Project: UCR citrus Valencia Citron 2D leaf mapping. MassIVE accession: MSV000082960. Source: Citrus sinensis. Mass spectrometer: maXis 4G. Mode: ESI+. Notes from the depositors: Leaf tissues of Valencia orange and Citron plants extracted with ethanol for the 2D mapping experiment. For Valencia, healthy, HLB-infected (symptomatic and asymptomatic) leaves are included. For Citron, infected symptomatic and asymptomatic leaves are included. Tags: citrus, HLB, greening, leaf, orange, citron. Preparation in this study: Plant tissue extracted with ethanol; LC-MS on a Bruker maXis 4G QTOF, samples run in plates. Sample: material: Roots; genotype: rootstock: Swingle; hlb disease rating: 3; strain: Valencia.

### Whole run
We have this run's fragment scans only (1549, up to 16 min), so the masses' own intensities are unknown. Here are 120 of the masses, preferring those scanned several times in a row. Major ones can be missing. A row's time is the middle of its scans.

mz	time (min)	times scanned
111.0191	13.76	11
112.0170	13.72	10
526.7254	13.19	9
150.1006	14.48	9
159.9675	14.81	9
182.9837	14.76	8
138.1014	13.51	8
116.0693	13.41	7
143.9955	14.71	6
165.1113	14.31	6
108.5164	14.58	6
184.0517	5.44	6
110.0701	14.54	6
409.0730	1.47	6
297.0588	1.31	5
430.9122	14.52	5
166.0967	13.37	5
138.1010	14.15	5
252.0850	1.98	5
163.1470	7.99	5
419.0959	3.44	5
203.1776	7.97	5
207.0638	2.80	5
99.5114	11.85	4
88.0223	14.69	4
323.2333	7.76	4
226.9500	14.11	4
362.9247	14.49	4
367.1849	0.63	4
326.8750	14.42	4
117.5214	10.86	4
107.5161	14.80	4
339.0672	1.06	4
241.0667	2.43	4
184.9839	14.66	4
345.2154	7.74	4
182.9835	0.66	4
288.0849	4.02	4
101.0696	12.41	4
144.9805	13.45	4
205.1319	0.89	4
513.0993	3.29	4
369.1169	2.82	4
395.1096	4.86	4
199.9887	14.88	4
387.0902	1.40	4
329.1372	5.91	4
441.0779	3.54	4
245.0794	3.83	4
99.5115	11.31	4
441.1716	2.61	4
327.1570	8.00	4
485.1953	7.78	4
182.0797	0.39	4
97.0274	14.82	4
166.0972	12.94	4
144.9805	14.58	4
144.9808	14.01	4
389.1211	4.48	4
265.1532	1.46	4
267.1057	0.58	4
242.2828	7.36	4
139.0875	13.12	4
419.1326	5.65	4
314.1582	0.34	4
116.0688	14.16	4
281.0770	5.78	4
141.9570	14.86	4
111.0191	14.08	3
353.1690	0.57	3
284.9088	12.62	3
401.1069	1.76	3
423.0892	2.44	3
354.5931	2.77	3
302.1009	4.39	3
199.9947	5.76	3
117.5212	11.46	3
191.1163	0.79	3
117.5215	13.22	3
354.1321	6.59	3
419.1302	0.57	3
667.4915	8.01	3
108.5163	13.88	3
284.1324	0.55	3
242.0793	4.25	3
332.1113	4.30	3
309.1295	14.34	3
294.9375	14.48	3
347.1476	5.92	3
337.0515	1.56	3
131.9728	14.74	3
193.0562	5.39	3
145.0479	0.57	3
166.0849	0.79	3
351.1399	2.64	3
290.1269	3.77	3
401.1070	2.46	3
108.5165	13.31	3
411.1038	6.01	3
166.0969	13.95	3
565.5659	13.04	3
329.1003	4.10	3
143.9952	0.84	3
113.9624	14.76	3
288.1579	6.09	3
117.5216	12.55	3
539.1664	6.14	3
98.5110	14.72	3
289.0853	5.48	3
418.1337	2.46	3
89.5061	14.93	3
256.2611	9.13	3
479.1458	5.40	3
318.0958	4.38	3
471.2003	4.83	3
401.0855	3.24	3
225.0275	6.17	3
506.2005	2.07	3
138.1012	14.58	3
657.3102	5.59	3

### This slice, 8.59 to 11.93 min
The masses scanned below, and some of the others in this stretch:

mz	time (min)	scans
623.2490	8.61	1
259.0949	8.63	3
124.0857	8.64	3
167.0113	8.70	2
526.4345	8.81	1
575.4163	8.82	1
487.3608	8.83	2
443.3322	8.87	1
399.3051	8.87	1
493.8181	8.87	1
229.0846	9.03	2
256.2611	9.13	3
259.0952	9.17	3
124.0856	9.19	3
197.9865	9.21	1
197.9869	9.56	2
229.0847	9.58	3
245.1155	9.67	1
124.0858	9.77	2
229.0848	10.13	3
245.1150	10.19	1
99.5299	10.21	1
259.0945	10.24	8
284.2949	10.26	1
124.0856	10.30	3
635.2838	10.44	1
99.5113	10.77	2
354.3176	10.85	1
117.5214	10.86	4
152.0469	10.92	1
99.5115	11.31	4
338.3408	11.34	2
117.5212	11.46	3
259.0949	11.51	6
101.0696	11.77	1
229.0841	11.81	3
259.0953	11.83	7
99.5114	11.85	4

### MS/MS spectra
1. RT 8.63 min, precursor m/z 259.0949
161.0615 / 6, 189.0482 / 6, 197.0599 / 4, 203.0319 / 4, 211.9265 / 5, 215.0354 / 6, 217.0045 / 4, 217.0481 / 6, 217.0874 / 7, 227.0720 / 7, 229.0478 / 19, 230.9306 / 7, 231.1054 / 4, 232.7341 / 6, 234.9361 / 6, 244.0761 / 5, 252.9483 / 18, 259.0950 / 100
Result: The ion is C15H15O4+. This scan alone may not settle the call.

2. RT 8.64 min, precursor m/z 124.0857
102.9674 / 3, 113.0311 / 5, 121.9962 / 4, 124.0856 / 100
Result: Ion formula probably C6H10N3+. This scan alone may not settle the call.

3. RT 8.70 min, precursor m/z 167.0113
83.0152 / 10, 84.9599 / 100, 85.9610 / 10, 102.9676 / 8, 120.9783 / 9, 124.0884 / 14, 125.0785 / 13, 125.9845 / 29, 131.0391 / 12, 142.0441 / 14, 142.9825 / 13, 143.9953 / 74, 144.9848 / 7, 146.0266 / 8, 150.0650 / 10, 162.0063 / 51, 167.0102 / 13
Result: Likely inorganic or metal-containing ion.

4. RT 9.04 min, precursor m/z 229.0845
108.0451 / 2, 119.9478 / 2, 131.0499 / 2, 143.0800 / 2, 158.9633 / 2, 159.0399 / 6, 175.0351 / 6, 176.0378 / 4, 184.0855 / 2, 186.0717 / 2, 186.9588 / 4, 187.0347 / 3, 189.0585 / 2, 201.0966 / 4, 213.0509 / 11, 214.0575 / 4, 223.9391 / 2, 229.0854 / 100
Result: The ion is C14H13O3+. This scan alone may not settle the call.

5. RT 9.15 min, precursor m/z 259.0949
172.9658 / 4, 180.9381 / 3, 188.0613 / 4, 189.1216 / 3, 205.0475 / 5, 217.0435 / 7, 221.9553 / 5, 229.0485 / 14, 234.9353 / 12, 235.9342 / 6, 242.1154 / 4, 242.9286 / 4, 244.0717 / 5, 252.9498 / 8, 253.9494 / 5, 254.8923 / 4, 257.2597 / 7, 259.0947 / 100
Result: The ion is C15H15O4+. This scan alone may not settle the call.

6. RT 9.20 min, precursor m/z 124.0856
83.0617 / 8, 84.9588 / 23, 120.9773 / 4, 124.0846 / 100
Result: Likely inorganic or metal-containing ion. This scan alone may not settle the call.

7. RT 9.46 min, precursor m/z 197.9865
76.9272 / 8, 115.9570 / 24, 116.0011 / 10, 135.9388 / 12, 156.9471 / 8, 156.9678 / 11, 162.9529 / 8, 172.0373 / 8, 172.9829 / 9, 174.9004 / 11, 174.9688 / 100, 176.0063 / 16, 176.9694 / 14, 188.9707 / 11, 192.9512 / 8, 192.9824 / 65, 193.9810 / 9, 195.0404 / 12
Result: Likely inorganic or metal-containing ion. This scan alone may not settle the call.

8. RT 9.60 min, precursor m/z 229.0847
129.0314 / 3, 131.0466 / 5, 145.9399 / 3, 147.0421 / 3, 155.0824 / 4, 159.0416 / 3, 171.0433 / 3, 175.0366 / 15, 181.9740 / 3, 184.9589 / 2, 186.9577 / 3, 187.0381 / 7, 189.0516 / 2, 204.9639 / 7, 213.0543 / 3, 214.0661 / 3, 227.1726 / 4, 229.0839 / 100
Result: Ion formula probably C14H13O3+.

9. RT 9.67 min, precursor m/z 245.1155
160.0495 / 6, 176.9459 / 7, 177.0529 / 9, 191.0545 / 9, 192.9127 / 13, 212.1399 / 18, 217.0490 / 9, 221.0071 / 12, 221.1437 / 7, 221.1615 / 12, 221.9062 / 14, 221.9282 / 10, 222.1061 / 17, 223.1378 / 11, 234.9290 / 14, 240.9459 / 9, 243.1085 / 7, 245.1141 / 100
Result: Ion formula probably C15H17O3+. This scan alone may not settle the call.

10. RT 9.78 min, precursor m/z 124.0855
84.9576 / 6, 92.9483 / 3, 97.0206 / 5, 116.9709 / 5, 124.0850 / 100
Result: Likely inorganic or metal-containing ion. This scan alone may not settle the call.

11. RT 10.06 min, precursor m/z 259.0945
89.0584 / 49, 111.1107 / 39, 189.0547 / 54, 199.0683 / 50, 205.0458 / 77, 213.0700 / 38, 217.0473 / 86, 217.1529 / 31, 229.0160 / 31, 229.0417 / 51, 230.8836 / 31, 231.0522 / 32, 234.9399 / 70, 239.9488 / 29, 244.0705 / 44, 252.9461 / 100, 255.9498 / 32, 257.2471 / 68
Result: Losses from the precursor: C3H6 to 217.0473. By mass alone: 89.0584 C4H9O2+. Commonly read as 89.0584 (polyethylene glycol unit), though other structures fit.

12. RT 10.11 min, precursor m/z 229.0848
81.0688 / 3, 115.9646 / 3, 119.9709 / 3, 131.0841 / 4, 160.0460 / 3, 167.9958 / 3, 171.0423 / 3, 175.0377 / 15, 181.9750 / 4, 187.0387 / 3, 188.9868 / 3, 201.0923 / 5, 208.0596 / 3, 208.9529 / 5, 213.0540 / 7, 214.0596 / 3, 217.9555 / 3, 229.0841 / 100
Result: Ion formula probably C14H13O3+.

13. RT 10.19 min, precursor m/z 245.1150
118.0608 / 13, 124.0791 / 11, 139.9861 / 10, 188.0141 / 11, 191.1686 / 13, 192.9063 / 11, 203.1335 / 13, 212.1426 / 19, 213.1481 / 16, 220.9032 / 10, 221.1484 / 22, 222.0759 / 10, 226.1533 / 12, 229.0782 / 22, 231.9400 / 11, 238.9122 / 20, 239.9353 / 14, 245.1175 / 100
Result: Ion formula probably C15H17O3+. This scan alone may not settle the call. Much of the strong signal is not assigned to this ion.

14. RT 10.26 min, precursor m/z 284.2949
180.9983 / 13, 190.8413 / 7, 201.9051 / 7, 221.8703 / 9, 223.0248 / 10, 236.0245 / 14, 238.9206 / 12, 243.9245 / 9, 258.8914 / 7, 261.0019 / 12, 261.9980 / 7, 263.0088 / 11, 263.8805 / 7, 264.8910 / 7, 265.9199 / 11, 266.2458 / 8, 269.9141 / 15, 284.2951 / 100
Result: Ion formula probably C18H38NO+.

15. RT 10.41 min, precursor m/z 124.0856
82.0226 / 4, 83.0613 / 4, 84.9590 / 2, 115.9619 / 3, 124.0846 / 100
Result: Likely inorganic or metal-containing ion. This scan alone may not settle the call.

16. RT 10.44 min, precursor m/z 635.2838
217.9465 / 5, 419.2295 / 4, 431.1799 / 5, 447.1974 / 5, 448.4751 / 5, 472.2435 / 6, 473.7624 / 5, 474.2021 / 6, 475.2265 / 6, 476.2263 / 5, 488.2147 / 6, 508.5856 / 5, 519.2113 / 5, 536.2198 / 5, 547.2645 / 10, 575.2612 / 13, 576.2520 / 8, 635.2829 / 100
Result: Ion C37H39N4O6+, likely [M+H]+ of C37H38N4O6; structure open. Class: Tetrapyrroles and derivatives. This scan alone may not settle the call.
Annotated peaks: 447.1974: C25H27N4O4+ | 547.2645: C34H35N4O3+ | 575.2612: C35H35N4O4+ | 635.2829: precursor

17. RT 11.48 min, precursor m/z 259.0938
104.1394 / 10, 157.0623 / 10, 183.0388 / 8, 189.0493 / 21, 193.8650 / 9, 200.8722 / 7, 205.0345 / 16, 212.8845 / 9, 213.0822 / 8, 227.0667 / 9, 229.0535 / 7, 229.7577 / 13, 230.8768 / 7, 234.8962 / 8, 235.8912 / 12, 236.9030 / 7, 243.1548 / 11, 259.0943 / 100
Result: Ion formula probably C15H15O4+. This scan alone may not settle the call.

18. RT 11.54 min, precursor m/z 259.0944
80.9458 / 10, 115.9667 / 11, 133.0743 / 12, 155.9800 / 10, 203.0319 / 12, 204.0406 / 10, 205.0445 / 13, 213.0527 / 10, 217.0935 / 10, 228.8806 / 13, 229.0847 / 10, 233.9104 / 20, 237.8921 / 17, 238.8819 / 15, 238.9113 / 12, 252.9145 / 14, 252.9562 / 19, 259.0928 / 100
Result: The ion is C15H15O4+. This scan alone may not settle the call. Much of the strong signal is not assigned to this ion.

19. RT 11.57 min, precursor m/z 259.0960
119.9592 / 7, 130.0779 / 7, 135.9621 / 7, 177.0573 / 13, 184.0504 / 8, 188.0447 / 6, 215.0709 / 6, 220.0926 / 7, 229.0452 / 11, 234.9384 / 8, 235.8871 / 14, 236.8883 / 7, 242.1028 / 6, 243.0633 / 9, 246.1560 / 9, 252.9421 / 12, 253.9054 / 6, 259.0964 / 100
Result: The ion is C15H15O4+. This scan alone may not settle the call.

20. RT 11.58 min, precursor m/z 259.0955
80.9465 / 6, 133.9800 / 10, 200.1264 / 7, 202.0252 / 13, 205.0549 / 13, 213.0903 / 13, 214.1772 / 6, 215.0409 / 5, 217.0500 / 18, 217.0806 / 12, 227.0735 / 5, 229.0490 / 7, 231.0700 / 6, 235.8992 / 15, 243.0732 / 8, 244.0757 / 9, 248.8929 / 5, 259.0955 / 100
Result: Ion formula probably C15H15O4+.

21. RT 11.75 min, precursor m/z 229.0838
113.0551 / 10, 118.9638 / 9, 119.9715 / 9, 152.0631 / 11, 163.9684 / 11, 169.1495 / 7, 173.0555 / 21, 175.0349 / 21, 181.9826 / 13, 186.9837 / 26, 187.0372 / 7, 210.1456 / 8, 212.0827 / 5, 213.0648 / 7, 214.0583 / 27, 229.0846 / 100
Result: The ion is C14H13O3+. This scan alone may not settle the call. Much of the strong signal is not assigned to this ion.

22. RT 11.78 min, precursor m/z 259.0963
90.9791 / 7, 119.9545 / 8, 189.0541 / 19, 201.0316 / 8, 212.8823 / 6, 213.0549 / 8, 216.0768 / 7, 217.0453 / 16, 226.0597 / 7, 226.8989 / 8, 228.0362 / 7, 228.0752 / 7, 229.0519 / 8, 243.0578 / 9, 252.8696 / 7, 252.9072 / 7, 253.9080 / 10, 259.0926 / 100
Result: Ion formula probably C15H15O4+.

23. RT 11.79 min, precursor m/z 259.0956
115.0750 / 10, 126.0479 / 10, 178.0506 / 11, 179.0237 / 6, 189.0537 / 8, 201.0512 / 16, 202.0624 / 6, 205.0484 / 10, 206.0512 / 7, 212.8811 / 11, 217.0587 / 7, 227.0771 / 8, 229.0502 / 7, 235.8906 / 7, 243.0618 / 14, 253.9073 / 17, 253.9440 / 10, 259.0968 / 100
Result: The ion is C15H15O4+. This scan alone may not settle the call.

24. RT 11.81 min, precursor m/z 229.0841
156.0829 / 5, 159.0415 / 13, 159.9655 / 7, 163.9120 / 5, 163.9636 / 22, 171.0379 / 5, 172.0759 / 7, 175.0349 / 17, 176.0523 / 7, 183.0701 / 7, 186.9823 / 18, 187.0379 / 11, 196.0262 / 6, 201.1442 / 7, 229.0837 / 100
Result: The ion is C14H13O3+. This scan alone may not settle the call.

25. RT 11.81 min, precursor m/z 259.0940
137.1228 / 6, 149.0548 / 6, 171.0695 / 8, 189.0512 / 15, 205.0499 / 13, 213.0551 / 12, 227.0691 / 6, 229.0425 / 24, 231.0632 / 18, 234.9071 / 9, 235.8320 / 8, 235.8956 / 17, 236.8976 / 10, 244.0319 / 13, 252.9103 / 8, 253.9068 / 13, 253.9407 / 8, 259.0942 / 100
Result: The ion is C15H15O4+. This scan alone may not settle the call.

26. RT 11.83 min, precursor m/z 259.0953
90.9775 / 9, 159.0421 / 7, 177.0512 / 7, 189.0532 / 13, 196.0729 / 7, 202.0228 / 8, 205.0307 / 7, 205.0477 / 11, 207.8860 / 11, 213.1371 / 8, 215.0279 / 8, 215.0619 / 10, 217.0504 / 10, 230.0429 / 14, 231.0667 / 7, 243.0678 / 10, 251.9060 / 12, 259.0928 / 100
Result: Ion formula probably C15H15O4+. This scan alone may not settle the call.

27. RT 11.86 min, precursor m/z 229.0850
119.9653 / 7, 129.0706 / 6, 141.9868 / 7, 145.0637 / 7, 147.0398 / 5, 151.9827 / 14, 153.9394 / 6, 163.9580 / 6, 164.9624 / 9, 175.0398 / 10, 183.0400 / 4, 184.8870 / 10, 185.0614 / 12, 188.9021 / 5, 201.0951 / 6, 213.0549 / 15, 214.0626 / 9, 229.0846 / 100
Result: The ion is C14H13O3+. This scan alone may not settle the call.

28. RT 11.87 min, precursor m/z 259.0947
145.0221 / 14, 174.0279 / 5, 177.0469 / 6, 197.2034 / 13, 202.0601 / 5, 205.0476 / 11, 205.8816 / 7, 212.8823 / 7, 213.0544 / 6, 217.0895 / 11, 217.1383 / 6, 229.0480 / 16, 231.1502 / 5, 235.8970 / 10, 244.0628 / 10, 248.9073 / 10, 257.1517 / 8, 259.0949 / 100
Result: The ion is C15H15O4+. This scan alone may not settle the call.

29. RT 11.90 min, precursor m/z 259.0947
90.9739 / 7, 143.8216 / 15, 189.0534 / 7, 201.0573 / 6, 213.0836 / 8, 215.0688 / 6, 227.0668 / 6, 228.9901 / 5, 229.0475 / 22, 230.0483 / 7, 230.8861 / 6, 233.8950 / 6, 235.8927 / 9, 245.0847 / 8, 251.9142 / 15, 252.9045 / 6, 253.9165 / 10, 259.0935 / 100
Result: The ion is C15H15O4+. This scan alone may not settle the call.

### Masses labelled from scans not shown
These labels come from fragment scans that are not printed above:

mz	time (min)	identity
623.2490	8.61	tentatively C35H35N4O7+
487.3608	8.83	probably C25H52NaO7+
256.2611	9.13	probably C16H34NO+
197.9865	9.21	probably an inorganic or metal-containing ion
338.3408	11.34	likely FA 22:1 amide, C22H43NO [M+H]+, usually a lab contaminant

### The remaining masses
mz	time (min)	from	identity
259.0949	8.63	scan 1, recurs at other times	probably C15H15O4+ (perhaps background, or a peak's tail)
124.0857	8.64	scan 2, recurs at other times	tentatively C6H10N3+ (perhaps background, or a peak's tail)
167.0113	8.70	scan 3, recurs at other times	probably an inorganic or metal-containing ion (perhaps background, or a peak's tail)
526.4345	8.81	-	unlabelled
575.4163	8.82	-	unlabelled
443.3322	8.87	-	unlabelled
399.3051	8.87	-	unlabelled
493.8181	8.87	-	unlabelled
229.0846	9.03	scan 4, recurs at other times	probably C14H13O3+ (perhaps background, or a peak's tail)
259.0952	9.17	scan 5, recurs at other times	probably C15H15O4+ (perhaps background, or a peak's tail)
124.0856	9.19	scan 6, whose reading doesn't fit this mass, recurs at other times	unlabelled (perhaps background, or a peak's tail)
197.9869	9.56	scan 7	probably an inorganic or metal-containing ion
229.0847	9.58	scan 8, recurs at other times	tentatively C14H13O3+ (perhaps background, or a peak's tail)
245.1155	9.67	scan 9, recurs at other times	tentatively C15H17O3+ (perhaps background, or a peak's tail)
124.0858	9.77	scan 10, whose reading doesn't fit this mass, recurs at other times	unlabelled (perhaps background, or a peak's tail)
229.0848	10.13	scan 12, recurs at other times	tentatively C14H13O3+ (perhaps background, or a peak's tail)
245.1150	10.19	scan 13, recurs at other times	tentatively C15H17O3+ (the spectrum may be mixed) (perhaps background, or a peak's tail)
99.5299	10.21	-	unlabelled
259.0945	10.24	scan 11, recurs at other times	unlabelled (perhaps background, or a peak's tail)
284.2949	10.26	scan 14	tentatively C18H38NO+
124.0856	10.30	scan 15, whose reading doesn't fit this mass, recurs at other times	unlabelled (perhaps background, or a peak's tail)
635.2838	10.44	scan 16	probably C37H38N4O6 [M+H]+
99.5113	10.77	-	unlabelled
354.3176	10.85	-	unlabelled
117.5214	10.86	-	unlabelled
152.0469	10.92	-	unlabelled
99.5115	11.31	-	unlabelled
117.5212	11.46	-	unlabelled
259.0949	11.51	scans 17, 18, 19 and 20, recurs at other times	tentatively C15H15O4+ (perhaps background, or a peak's tail)
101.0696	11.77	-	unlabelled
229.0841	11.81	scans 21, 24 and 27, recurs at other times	probably C14H13O3+ (the spectrum may be mixed) (perhaps background, or a peak's tail)
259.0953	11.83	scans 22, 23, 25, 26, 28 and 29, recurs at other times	tentatively C15H15O4+ (perhaps background, or a peak's tail)
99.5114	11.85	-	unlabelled